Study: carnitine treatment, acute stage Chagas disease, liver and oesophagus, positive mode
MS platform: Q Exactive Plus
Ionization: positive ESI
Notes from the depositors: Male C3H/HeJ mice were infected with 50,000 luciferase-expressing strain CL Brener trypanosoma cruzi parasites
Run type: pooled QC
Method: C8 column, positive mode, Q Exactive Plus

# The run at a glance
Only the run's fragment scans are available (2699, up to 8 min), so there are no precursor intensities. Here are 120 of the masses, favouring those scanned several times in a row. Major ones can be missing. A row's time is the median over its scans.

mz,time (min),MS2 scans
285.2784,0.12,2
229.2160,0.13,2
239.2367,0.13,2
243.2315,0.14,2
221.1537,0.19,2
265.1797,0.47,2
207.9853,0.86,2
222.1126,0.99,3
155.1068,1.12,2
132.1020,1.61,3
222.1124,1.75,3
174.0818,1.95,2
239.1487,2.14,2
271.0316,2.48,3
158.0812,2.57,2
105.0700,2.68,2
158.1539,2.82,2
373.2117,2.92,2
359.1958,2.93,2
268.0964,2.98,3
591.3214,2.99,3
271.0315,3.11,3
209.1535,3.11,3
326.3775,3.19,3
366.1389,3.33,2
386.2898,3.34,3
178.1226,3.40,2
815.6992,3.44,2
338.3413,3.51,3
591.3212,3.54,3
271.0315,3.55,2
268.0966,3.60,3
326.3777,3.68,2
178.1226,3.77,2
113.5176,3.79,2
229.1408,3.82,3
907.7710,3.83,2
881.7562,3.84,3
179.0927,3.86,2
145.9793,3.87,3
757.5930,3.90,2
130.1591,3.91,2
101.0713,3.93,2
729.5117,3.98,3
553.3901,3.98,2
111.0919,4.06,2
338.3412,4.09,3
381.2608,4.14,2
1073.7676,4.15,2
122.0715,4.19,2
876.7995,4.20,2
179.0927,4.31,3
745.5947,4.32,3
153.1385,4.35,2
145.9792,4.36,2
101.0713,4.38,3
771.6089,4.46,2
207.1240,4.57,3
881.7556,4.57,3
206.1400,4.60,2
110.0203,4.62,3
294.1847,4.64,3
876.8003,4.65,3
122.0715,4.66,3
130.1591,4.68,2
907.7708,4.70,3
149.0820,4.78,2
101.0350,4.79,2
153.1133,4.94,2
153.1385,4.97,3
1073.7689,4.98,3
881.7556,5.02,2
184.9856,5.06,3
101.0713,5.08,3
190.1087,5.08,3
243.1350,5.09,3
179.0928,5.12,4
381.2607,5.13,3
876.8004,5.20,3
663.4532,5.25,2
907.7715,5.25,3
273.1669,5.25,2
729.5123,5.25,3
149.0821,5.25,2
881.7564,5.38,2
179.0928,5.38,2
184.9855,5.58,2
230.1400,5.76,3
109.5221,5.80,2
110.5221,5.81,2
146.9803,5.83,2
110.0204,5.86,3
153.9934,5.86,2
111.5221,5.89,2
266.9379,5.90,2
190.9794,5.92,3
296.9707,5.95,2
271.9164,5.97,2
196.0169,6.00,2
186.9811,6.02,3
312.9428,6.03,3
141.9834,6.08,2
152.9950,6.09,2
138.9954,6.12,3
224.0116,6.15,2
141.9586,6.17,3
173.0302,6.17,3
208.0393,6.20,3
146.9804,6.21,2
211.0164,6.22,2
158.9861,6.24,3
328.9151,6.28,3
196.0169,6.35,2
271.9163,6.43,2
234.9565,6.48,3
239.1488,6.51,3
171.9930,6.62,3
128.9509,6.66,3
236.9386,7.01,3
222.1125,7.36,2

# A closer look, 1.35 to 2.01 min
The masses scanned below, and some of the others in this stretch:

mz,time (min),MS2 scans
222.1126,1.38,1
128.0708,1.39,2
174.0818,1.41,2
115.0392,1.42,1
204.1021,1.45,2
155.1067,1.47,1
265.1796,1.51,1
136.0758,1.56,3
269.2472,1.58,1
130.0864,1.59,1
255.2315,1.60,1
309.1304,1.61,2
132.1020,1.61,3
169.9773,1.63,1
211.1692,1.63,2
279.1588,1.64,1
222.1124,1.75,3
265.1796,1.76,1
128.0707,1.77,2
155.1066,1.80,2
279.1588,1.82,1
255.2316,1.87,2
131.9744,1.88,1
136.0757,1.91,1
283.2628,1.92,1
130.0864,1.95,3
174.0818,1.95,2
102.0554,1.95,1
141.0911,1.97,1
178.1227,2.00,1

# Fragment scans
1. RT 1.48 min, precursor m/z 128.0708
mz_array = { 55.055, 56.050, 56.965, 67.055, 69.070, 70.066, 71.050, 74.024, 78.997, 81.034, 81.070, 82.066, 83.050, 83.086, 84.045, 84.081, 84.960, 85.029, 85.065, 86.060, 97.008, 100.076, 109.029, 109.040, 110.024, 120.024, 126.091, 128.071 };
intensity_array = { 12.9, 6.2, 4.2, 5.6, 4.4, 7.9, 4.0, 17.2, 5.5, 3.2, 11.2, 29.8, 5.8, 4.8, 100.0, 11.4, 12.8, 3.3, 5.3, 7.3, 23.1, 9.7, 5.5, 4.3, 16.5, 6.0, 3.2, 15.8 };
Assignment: Composition C6H10NO2+; not identified further. (p = 1.00).
Assigned peaks:
  m/z 128.071 C6H10NO2+ (precursor)
  m/z 100.076 C5H10NO+ loss of CO
  m/z 86.060 C4H8NO+ loss of C2H2O
  m/z 85.065 C5H9O+ loss of HNCO
  m/z 84.081 C5H10N+ loss of CO2
  m/z 84.045 C4H6NO+ loss of C2H4O
  m/z 83.050 C5H7O+ loss of CH3NO
  m/z 82.066 C5H8N+ loss of CH2O2
  m/z 74.024 C2H4NO2+ loss of C4H6
  m/z 71.050 C4H7O+ loss of C2H3NO
  m/z 70.066 C4H8N+ loss of C2H2O2
  m/z 69.070 C5H9+ loss of CHNO2
  m/z 67.055 C5H7+ loss of CH3NO2
  m/z 56.050 C3H6N+ loss of C3H4O2
  m/z 55.055 C4H7+ loss of C2H3NO2

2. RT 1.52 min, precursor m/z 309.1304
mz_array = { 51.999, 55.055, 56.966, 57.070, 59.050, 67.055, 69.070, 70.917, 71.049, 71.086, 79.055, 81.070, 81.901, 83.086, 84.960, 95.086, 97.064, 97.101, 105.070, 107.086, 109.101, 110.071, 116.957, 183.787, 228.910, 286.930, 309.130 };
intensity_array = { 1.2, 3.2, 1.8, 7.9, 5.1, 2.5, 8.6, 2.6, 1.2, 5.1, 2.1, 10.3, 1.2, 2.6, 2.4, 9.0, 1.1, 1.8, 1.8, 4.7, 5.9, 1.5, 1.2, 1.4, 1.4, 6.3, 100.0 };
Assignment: Composition C12H17N6O4+; not identified further. Another ion of the same compound would help confirm this. (p = 0.96).
Assigned peaks:
  m/z 309.130 C12H17N6O4+ (precursor)
  m/z 110.071 C5H8N3+
  m/z 109.101 C8H13+
  m/z 107.086 C8H11+
  m/z 105.070 C8H9+
  m/z 97.101 C7H13+
  m/z 97.064 C6H9O+
  m/z 95.086 C7H11+
  m/z 83.086 C6H11+
  m/z 81.070 C6H9+
  m/z 79.055 C6H7+
  m/z 71.086 C5H11+
  m/z 71.049 C4H7O+
  m/z 69.070 C5H9+
  m/z 67.055 C5H7+
  m/z 59.050 C3H7O+
  m/z 57.070 C4H9+
  m/z 55.055 C4H7+

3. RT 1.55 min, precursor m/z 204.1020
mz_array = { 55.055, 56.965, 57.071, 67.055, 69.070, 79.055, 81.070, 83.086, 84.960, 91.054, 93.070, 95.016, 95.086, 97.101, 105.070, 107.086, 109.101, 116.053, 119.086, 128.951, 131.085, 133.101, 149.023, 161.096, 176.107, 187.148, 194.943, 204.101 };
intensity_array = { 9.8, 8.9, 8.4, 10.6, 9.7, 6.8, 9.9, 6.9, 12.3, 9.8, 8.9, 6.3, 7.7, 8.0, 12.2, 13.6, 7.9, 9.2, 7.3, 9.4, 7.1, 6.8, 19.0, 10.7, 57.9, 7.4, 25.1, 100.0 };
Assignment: Best ion formula, uncertain: C12H14NO2+. Another ion of the same compound would help confirm this. (p = 0.87).
Assigned peaks:
  m/z 204.101 C12H14NO2+ (precursor)
  m/z 176.107 C11H14NO+ loss of CO
  m/z 161.096 C11H13O+ loss of HNCO
  m/z 133.101 C10H13+ loss of C2HNO2
  m/z 131.085 C10H11+ loss of C2H3NO2
  m/z 119.086 C9H11+ loss of C3H3NO2
  m/z 107.086 C8H11+ loss of C4H3NO2
  m/z 105.070 C8H9+ loss of C4H5NO2
  m/z 95.086 C7H11+
  m/z 93.070 C7H9+
  m/z 91.054 C7H7+
  m/z 83.086 C6H11+
  m/z 81.070 C6H9+
  m/z 79.055 C6H7+
  m/z 69.070 C5H9+
  m/z 67.055 C5H7+
  m/z 57.071 C4H9+
  m/z 55.055 C4H7+

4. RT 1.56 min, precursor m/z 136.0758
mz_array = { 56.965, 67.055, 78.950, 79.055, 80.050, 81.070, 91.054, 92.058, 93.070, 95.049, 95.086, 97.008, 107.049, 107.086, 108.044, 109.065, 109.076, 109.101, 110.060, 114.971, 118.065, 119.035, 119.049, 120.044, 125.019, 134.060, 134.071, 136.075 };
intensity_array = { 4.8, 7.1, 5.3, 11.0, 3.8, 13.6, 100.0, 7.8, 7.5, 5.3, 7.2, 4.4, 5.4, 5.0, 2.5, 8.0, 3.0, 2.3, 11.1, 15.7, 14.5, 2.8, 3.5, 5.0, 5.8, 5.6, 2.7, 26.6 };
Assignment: Composition C8H10NO+; not identified further. (p = 1.00).
Assigned peaks:
  m/z 136.075 C8H10NO+ (precursor)
  m/z 120.044 C7H6NO+ loss of CH4
  m/z 118.065 C8H8N+ loss of H2O
  m/z 110.060 C6H8NO+ loss of C2H2
  m/z 109.065 C7H9O+ loss of HCN
  m/z 107.049 C7H7O+ loss of CH3N
  m/z 95.049 C6H7O+ loss of C2H3N
  m/z 93.070 C7H9+ loss of HNCO
  m/z 91.054 C7H7+ loss of CH3NO
  m/z 81.070 C6H9+ loss of C2HNO
  m/z 79.055 C6H7+ loss of C2H3NO
  m/z 67.055 C5H7+ loss of C3H3NO

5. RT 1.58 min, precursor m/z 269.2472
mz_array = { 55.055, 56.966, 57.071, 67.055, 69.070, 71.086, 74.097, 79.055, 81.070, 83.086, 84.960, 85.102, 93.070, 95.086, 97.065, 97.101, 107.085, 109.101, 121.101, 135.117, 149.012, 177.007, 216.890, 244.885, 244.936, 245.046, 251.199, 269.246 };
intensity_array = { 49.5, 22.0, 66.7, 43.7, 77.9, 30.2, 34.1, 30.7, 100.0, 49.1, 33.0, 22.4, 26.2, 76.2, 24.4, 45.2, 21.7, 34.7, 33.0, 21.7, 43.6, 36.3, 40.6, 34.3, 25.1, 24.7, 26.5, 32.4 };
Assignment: C17H33O2+; most likely C17H32O2 as [M+H]+. No structure assigned. (p = 0.75).
Assigned peaks:
  m/z 269.246 C17H33O2+ (precursor)
  m/z 135.117 C10H15+
  m/z 121.101 C9H13+
  m/z 109.101 C8H13+
  m/z 107.085 C8H11+
  m/z 97.101 C7H13+
  m/z 97.065 C6H9O+
  m/z 95.086 C7H11+
  m/z 93.070 C7H9+
  m/z 85.102 C6H13+
  m/z 83.086 C6H11+
  m/z 81.070 C6H9+
  m/z 79.055 C6H7+
  m/z 71.086 C5H11+
  m/z 69.070 C5H9+
  m/z 67.055 C5H7+
  m/z 57.071 C4H9+
  m/z 55.055 C4H7+

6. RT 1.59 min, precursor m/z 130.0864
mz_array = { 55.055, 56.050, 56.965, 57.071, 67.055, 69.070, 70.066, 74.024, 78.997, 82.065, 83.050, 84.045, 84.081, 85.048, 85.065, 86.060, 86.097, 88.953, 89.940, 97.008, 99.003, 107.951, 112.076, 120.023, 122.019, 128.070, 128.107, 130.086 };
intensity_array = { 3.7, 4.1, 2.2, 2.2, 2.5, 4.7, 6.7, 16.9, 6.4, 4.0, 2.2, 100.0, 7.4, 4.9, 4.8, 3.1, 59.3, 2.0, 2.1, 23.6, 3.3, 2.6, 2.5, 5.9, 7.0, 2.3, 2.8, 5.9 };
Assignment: Composition C6H12NO2+; not identified further. (p = 0.99).
Assigned peaks:
  m/z 130.086 C6H12NO2+ (precursor)
  m/z 86.097 C5H12N+ loss of CO2
  m/z 85.065 C5H9O+ loss of CH3NO
  m/z 84.081 C5H10N+ loss of CH2O2
  m/z 84.045 C4H6NO+ loss of C2H6O
  m/z 82.065 C5H8N+ loss of CH4O2
  m/z 74.024 C2H4NO2+ loss of C4H8
  m/z 70.066 C4H8N+ loss of C2H4O2
  m/z 69.070 C5H9+ loss of CH3NO2
  m/z 56.050 C3H6N+ loss of C3H6O2

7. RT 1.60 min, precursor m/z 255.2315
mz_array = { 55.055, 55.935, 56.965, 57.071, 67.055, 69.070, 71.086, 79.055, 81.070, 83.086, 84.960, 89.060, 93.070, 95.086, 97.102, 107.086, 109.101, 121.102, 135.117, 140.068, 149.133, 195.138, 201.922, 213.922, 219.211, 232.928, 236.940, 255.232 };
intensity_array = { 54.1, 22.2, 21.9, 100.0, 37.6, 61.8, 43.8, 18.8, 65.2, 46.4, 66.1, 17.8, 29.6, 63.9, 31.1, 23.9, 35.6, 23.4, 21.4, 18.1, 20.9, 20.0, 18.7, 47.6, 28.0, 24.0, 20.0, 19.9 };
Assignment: Composition C16H31O2+; not identified further. (p = 1.00).
Assigned peaks:
  m/z 255.232 C16H31O2+ (precursor)
  m/z 219.211 C16H27+ loss of 2 H2O
  m/z 135.117 C10H15+
  m/z 121.102 C9H13+
  m/z 109.101 C8H13+
  m/z 107.086 C8H11+
  m/z 97.102 C7H13+
  m/z 95.086 C7H11+
  m/z 93.070 C7H9+
  m/z 83.086 C6H11+
  m/z 81.070 C6H9+
  m/z 79.055 C6H7+
  m/z 71.086 C5H11+
  m/z 69.070 C5H9+
  m/z 67.055 C5H7+
  m/z 57.071 C4H9+
  m/z 55.055 C4H7+

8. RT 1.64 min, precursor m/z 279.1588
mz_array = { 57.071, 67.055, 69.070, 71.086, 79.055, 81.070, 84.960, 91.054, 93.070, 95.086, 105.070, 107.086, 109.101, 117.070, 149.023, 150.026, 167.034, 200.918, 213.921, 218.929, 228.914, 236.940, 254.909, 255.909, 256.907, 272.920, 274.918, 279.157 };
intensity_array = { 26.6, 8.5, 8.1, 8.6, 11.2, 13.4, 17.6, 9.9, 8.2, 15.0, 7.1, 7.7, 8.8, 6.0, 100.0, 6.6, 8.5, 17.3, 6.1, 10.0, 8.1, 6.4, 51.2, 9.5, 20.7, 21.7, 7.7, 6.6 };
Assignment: Composition C16H23O4+; not identified further. (p = 1.00).
Structure candidates for C16H22O4 [M+H]+, most likely first:
  Octyl hydrogen phthalate, CCCCCCCCOC(=O)c1ccccc1C(=O)O: 0.07
  Diisobutyl phthalate, CC(C)COC(=O)c1ccccc1C(=O)OCC(C)C: 0.04
  MEHP, CCCCC(CC)COC(=O)c1ccccc1C(=O)O: 0.03
  not listed: 0.86
Assigned peaks:
  m/z 279.157 C16H23O4+ (precursor)
  m/z 167.034 C8H7O4+
  m/z 149.023 C8H5O3+
  m/z 117.070 C9H9+
  m/z 109.101 C8H13+
  m/z 107.086 C8H11+
  m/z 105.070 C8H9+
  m/z 95.086 C7H11+
  m/z 93.070 C7H9+
  m/z 91.054 C7H7+
  m/z 81.070 C6H9+
  m/z 79.055 C6H7+
  m/z 71.086 C5H11+
  m/z 69.070 C5H9+
  m/z 67.055 C5H7+
  m/z 57.071 C4H9+

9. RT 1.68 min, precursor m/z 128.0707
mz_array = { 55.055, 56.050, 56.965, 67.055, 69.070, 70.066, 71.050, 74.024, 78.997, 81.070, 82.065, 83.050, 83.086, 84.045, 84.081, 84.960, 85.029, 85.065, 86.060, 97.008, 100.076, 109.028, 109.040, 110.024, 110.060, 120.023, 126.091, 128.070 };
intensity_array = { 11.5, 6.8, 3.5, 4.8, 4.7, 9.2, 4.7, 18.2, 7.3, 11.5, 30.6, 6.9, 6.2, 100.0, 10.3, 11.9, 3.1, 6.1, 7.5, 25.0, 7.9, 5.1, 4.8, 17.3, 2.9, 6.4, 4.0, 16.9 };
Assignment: Composition C6H10NO2+; not identified further. (p = 1.00).
Assigned peaks:
  m/z 128.070 C6H10NO2+ (precursor)
  m/z 100.076 C5H10NO+ loss of CO
  m/z 86.060 C4H8NO+ loss of C2H2O
  m/z 85.065 C5H9O+ loss of HNCO
  m/z 84.081 C5H10N+ loss of CO2
  m/z 84.045 C4H6NO+ loss of C2H4O
  m/z 83.050 C5H7O+ loss of CH3NO
  m/z 82.065 C5H8N+ loss of CH2O2
  m/z 74.024 C2H4NO2+ loss of C4H6
  m/z 71.050 C4H7O+ loss of C2H3NO
  m/z 70.066 C4H8N+ loss of C2H2O2
  m/z 69.070 C5H9+ loss of CHNO2
  m/z 67.055 C5H7+ loss of CH3NO2
  m/z 56.050 C3H6N+ loss of C3H4O2
  m/z 55.055 C4H7+ loss of C2H3NO2

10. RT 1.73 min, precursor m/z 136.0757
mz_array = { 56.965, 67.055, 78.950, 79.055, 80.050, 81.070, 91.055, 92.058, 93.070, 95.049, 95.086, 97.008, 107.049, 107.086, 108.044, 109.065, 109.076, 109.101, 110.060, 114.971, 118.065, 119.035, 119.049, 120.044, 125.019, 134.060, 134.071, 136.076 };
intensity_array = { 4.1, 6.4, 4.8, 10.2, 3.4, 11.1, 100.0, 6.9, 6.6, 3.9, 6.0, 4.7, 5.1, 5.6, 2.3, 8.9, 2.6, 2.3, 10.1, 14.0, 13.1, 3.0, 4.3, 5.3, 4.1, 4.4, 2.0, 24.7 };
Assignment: Composition C8H10NO+; not identified further. (p = 1.00).
Assigned peaks:
  m/z 136.076 C8H10NO+ (precursor)
  m/z 120.044 C7H6NO+ loss of CH4
  m/z 119.049 C8H7O+ loss of NH3
  m/z 118.065 C8H8N+ loss of H2O
  m/z 110.060 C6H8NO+ loss of C2H2
  m/z 109.065 C7H9O+ loss of HCN
  m/z 107.049 C7H7O+ loss of CH3N
  m/z 93.070 C7H9+ loss of HNCO
  m/z 91.055 C7H7+ loss of CH3NO
  m/z 81.070 C6H9+ loss of C2HNO
  m/z 79.055 C6H7+ loss of C2H3NO
  m/z 67.055 C5H7+ loss of C3H3NO

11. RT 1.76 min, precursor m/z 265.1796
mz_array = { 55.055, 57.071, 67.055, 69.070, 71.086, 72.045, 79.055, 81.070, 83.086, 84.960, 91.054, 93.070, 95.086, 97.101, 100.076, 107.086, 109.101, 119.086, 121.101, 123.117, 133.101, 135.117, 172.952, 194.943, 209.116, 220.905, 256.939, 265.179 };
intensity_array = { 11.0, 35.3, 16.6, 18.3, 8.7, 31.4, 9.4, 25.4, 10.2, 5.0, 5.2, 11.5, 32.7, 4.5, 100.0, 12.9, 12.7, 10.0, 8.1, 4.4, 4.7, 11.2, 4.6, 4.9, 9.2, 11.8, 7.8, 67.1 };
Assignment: Best ion formula, uncertain: C16H25O3+. This spectrum alone may not be enough to confirm it. (p = 0.71).
Assigned peaks:
  m/z 265.179 C16H25O3+ (precursor)
  m/z 135.117 C10H15+
  m/z 133.101 C10H13+
  m/z 123.117 C9H15+
  m/z 121.101 C9H13+
  m/z 119.086 C9H11+
  m/z 109.101 C8H13+
  m/z 107.086 C8H11+
  m/z 97.101 C7H13+
  m/z 95.086 C7H11+
  m/z 93.070 C7H9+
  m/z 91.054 C7H7+
  m/z 83.086 C6H11+
  m/z 81.070 C6H9+
  m/z 79.055 C6H7+
  m/z 71.086 C5H11+
  m/z 69.070 C5H9+
  m/z 67.055 C5H7+
  m/z 57.071 C4H9+
  m/z 55.055 C4H7+

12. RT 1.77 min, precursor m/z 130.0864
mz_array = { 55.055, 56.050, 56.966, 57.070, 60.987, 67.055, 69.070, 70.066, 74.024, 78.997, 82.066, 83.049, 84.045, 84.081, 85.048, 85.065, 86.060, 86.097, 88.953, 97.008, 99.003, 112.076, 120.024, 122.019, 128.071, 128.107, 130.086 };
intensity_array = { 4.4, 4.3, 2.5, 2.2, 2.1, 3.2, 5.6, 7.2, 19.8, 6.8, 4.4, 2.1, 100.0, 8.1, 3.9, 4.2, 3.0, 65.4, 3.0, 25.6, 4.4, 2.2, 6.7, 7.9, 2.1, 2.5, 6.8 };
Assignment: Composition C6H12NO2+; not identified further. (p = 0.99).
Assigned peaks:
  m/z 130.086 C6H12NO2+ (precursor)
  m/z 86.097 C5H12N+ loss of CO2
  m/z 85.065 C5H9O+ loss of CH3NO
  m/z 84.081 C5H10N+ loss of CH2O2
  m/z 84.045 C4H6NO+ loss of C2H6O
  m/z 82.066 C5H8N+ loss of CH4O2
  m/z 74.024 C2H4NO2+ loss of C4H8
  m/z 70.066 C4H8N+ loss of C2H4O2
  m/z 69.070 C5H9+ loss of CH3NO2
  m/z 56.050 C3H6N+ loss of C3H6O2
  m/z 55.055 C4H7+ loss of C2H5NO2

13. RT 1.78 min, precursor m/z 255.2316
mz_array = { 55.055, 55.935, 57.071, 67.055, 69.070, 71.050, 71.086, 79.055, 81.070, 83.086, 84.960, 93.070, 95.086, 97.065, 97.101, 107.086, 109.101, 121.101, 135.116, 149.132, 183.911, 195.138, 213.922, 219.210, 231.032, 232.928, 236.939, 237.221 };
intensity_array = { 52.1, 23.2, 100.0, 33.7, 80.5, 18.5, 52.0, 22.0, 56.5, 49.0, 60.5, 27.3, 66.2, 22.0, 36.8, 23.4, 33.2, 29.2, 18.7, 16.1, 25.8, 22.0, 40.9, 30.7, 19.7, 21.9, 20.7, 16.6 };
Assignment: Composition C16H31O2+; not identified further. (p = 1.00).
Assigned peaks:
  m/z 237.221 C16H29O+ loss of H2O
  m/z 219.210 C16H27+ loss of 2 H2O
  m/z 135.116 C10H15+
  m/z 121.101 C9H13+
  m/z 109.101 C8H13+
  m/z 107.086 C8H11+
  m/z 97.101 C7H13+
  m/z 97.065 C6H9O+
  m/z 95.086 C7H11+
  m/z 93.070 C7H9+
  m/z 83.086 C6H11+
  m/z 81.070 C6H9+
  m/z 79.055 C6H7+
  m/z 71.086 C5H11+
  m/z 71.050 C4H7O+
  m/z 69.070 C5H9+
  m/z 67.055 C5H7+
  m/z 57.071 C4H9+
  m/z 55.055 C4H7+

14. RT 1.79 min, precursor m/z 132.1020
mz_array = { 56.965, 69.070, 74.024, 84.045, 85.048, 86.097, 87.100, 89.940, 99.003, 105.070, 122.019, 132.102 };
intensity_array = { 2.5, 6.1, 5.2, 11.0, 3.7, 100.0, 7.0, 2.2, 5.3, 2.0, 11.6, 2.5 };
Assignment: C6H14NO2+; most likely C6H13NO2 as [M+H]+. No structure assigned. (p = 0.98). Class: Carboxylic acids and derivatives.
Structure candidates for C6H13NO2 [M+H]+, most likely first:
  Leucine, CC(C)CC(N)C(=O)O: 0.23
  Isoleucine, CCC(C)C(N)C(=O)O: 0.13
  not listed: 0.64
Assigned peaks:
  m/z 132.102 C6H14NO2+ (precursor)
  m/z 86.097 C5H12N+ loss of CH2O2
  m/z 84.045 C4H6NO+
  m/z 74.024 C2H4NO2+ loss of C4H10
  m/z 69.070 C5H9+ loss of CH5NO2

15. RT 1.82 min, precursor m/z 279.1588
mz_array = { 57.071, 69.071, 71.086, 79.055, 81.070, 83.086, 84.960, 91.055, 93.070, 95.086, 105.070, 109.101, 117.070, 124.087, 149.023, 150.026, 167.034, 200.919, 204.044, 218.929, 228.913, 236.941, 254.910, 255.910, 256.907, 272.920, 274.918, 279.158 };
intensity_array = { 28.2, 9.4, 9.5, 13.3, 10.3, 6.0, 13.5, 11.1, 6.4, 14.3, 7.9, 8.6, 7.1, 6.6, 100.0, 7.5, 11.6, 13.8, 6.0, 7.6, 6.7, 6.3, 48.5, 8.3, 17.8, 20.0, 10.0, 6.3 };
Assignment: Composition C16H23O4+; not identified further. (p = 1.00). Class: Benzene and substituted derivatives.
Structure candidates for C16H22O4 [M+H]+, most likely first:
  Diisobutyl phthalate, CC(C)COC(=O)c1ccccc1C(=O)OCC(C)C: 0.07
  Octyl hydrogen phthalate, CCCCCCCCOC(=O)c1ccccc1C(=O)O: 0.06
  Dibutyl phthalate, CCCCOC(=O)c1ccccc1C(=O)OCCCC: 0.04
  not listed: 0.83
Assigned peaks:
  m/z 279.158 C16H23O4+ (precursor)
  m/z 167.034 C8H7O4+
  m/z 149.023 C8H5O3+
  m/z 117.070 C9H9+
  m/z 109.101 C8H13+
  m/z 105.070 C8H9+
  m/z 95.086 C7H11+
  m/z 93.070 C7H9+
  m/z 91.055 C7H7+
  m/z 83.086 C6H11+
  m/z 81.070 C6H9+
  m/z 79.055 C6H7+
  m/z 71.086 C5H11+
  m/z 69.071 C5H9+
  m/z 57.071 C4H9+

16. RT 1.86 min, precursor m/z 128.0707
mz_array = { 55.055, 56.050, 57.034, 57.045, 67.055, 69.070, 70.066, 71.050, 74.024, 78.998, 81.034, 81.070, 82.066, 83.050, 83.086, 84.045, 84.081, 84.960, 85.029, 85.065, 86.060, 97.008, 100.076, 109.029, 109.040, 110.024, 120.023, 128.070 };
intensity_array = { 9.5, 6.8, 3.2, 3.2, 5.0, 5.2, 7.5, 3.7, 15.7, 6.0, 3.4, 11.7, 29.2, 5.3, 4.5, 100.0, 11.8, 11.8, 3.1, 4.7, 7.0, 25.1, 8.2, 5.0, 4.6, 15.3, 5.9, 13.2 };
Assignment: Composition C6H10NO2+; not identified further. (p = 1.00).
Assigned peaks:
  m/z 128.070 C6H10NO2+ (precursor)
  m/z 100.076 C5H10NO+ loss of CO
  m/z 86.060 C4H8NO+ loss of C2H2O
  m/z 85.065 C5H9O+ loss of HNCO
  m/z 84.081 C5H10N+ loss of CO2
  m/z 84.045 C4H6NO+ loss of C2H4O
  m/z 83.050 C5H7O+ loss of CH3NO
  m/z 82.066 C5H8N+ loss of CH2O2
  m/z 74.024 C2H4NO2+ loss of C4H6
  m/z 70.066 C4H8N+ loss of C2H2O2
  m/z 69.070 C5H9+ loss of CHNO2
  m/z 67.055 C5H7+ loss of CH3NO2
  m/z 56.050 C3H6N+ loss of C3H4O2
  m/z 55.055 C4H7+ loss of C2H3NO2

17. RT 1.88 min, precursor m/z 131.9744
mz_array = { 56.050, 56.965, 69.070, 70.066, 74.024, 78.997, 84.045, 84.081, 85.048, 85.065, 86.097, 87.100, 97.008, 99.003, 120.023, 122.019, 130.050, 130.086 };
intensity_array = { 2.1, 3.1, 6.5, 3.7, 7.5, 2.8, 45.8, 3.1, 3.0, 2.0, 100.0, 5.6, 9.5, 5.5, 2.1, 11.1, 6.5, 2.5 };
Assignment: No annotation.

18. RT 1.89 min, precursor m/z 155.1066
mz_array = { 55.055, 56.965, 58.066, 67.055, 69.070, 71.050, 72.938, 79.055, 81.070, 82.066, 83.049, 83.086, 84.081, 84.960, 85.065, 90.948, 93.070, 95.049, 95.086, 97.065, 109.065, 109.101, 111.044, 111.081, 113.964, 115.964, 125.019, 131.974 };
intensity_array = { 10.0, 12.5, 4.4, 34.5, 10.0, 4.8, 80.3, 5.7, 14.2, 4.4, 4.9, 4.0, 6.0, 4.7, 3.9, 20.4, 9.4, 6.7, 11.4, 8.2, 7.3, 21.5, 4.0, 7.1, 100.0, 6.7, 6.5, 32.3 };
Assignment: C9H15O2+; most likely C9H14O2 as [M+H]+. No structure assigned. Some main peaks are unassigned, so the spectrum may be mixed.

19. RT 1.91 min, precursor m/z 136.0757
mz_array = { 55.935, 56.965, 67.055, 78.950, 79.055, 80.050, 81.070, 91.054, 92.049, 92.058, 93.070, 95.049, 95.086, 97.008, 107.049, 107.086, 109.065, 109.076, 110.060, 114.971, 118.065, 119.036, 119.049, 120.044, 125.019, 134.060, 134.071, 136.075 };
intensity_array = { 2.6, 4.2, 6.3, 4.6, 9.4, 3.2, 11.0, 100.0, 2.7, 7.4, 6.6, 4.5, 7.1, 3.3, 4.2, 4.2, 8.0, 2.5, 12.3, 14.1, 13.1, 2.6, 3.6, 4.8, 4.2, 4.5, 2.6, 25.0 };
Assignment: Composition C8H10NO+; not identified further. (p = 1.00).
Assigned peaks:
  m/z 136.075 C8H10NO+ (precursor)
  m/z 120.044 C7H6NO+ loss of CH4
  m/z 118.065 C8H8N+ loss of H2O
  m/z 110.060 C6H8NO+ loss of C2H2
  m/z 109.065 C7H9O+ loss of HCN
  m/z 107.049 C7H7O+ loss of CH3N
  m/z 95.049 C6H7O+ loss of C2H3N
  m/z 93.070 C7H9+ loss of HNCO
  m/z 91.054 C7H7+ loss of CH3NO
  m/z 81.070 C6H9+ loss of C2HNO
  m/z 79.055 C6H7+ loss of C2H3NO
  m/z 67.055 C5H7+ loss of C3H3NO

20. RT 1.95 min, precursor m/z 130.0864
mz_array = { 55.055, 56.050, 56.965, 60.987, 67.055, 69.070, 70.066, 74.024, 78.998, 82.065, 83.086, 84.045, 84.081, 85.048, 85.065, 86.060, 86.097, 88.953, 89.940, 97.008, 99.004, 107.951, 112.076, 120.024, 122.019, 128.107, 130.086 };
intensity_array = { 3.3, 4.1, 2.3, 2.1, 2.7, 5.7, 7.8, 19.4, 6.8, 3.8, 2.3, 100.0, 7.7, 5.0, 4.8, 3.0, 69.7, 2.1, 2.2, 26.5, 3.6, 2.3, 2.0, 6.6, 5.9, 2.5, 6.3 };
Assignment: Composition C6H12NO2+; not identified further. (p = 0.99).
Assigned peaks:
  m/z 130.086 C6H12NO2+ (precursor)
  m/z 86.097 C5H12N+ loss of CO2
  m/z 85.065 C5H9O+ loss of CH3NO
  m/z 84.081 C5H10N+ loss of CH2O2
  m/z 84.045 C4H6NO+ loss of C2H6O
  m/z 74.024 C2H4NO2+ loss of C4H8
  m/z 70.066 C4H8N+ loss of C2H4O2
  m/z 69.070 C5H9+ loss of CH3NO2
  m/z 56.050 C3H6N+ loss of C3H6O2

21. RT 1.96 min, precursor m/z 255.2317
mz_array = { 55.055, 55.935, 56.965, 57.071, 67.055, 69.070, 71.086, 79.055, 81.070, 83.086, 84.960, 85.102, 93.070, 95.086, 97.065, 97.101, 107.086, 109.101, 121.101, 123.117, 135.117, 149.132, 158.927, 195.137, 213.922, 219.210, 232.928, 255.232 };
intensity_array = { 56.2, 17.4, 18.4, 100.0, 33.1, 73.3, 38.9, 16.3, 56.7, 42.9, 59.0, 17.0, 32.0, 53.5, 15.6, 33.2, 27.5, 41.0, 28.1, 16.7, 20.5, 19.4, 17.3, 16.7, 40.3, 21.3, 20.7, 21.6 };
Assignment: Composition C16H31O2+; not identified further. (p = 1.00).
Assigned peaks:
  m/z 255.232 C16H31O2+ (precursor)
  m/z 219.210 C16H27+ loss of 2 H2O
  m/z 135.117 C10H15+
  m/z 123.117 C9H15+
  m/z 121.101 C9H13+
  m/z 109.101 C8H13+
  m/z 107.086 C8H11+
  m/z 97.101 C7H13+
  m/z 97.065 C6H9O+
  m/z 95.086 C7H11+
  m/z 93.070 C7H9+
  m/z 85.102 C6H13+
  m/z 83.086 C6H11+
  m/z 81.070 C6H9+
  m/z 79.055 C6H7+
  m/z 71.086 C5H11+
  m/z 69.070 C5H9+
  m/z 67.055 C5H7+
  m/z 57.071 C4H9+
  m/z 55.055 C4H7+

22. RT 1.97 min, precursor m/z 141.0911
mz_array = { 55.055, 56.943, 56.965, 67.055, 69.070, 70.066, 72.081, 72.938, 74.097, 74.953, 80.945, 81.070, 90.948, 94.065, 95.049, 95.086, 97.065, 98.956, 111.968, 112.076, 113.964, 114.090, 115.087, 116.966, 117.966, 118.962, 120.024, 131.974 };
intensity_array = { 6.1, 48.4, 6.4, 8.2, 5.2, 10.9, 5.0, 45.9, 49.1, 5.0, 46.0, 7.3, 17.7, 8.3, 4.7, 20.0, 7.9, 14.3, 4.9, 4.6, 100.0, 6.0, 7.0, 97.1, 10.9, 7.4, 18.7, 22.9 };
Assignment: Likely inorganic or metal-containing ion. (p = 0.80)

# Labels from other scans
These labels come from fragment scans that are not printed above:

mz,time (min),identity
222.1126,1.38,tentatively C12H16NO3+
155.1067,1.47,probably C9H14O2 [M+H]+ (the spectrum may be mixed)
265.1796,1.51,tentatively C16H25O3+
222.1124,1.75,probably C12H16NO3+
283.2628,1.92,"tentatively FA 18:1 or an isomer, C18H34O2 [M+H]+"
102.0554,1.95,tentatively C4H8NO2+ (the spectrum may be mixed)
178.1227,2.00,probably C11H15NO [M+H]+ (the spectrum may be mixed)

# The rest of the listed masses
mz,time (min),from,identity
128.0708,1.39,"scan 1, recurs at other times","C6H10NO2+ (perhaps background, or a peak's tail)"
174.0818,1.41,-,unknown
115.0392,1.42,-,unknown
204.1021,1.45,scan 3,tentatively C12H14NO2+
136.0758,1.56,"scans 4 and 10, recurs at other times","C8H10NO+ (perhaps background, or a peak's tail)"
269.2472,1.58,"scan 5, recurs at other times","probably C17H32O2 [M+H]+ (perhaps background, or a peak's tail)"
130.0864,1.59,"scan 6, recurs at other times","C6H12NO2+ (perhaps background, or a peak's tail)"
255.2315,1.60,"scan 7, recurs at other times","C16H31O2+ (perhaps background, or a peak's tail)"
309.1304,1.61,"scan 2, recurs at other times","probably C12H17N6O4+ (perhaps background, or a peak's tail)"
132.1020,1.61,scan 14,probably C6H13NO2 [M+H]+
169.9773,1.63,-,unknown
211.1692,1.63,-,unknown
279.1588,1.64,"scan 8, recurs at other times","C16H23O4+ (perhaps background, or a peak's tail)"
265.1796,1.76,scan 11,tentatively C16H25O3+
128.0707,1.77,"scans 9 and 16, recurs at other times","C6H10NO2+ (perhaps background, or a peak's tail)"
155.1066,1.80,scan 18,probably C9H14O2 [M+H]+ (the spectrum may be mixed)
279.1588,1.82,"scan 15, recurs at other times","C16H23O4+ (perhaps background, or a peak's tail)"
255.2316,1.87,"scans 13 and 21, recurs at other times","C16H31O2+ (perhaps background, or a peak's tail)"
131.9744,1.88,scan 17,unknown
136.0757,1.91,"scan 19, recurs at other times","C8H10NO+ (perhaps background, or a peak's tail)"
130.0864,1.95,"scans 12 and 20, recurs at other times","C6H12NO2+ (perhaps background, or a peak's tail)"
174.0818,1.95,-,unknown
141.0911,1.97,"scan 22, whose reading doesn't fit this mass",unknown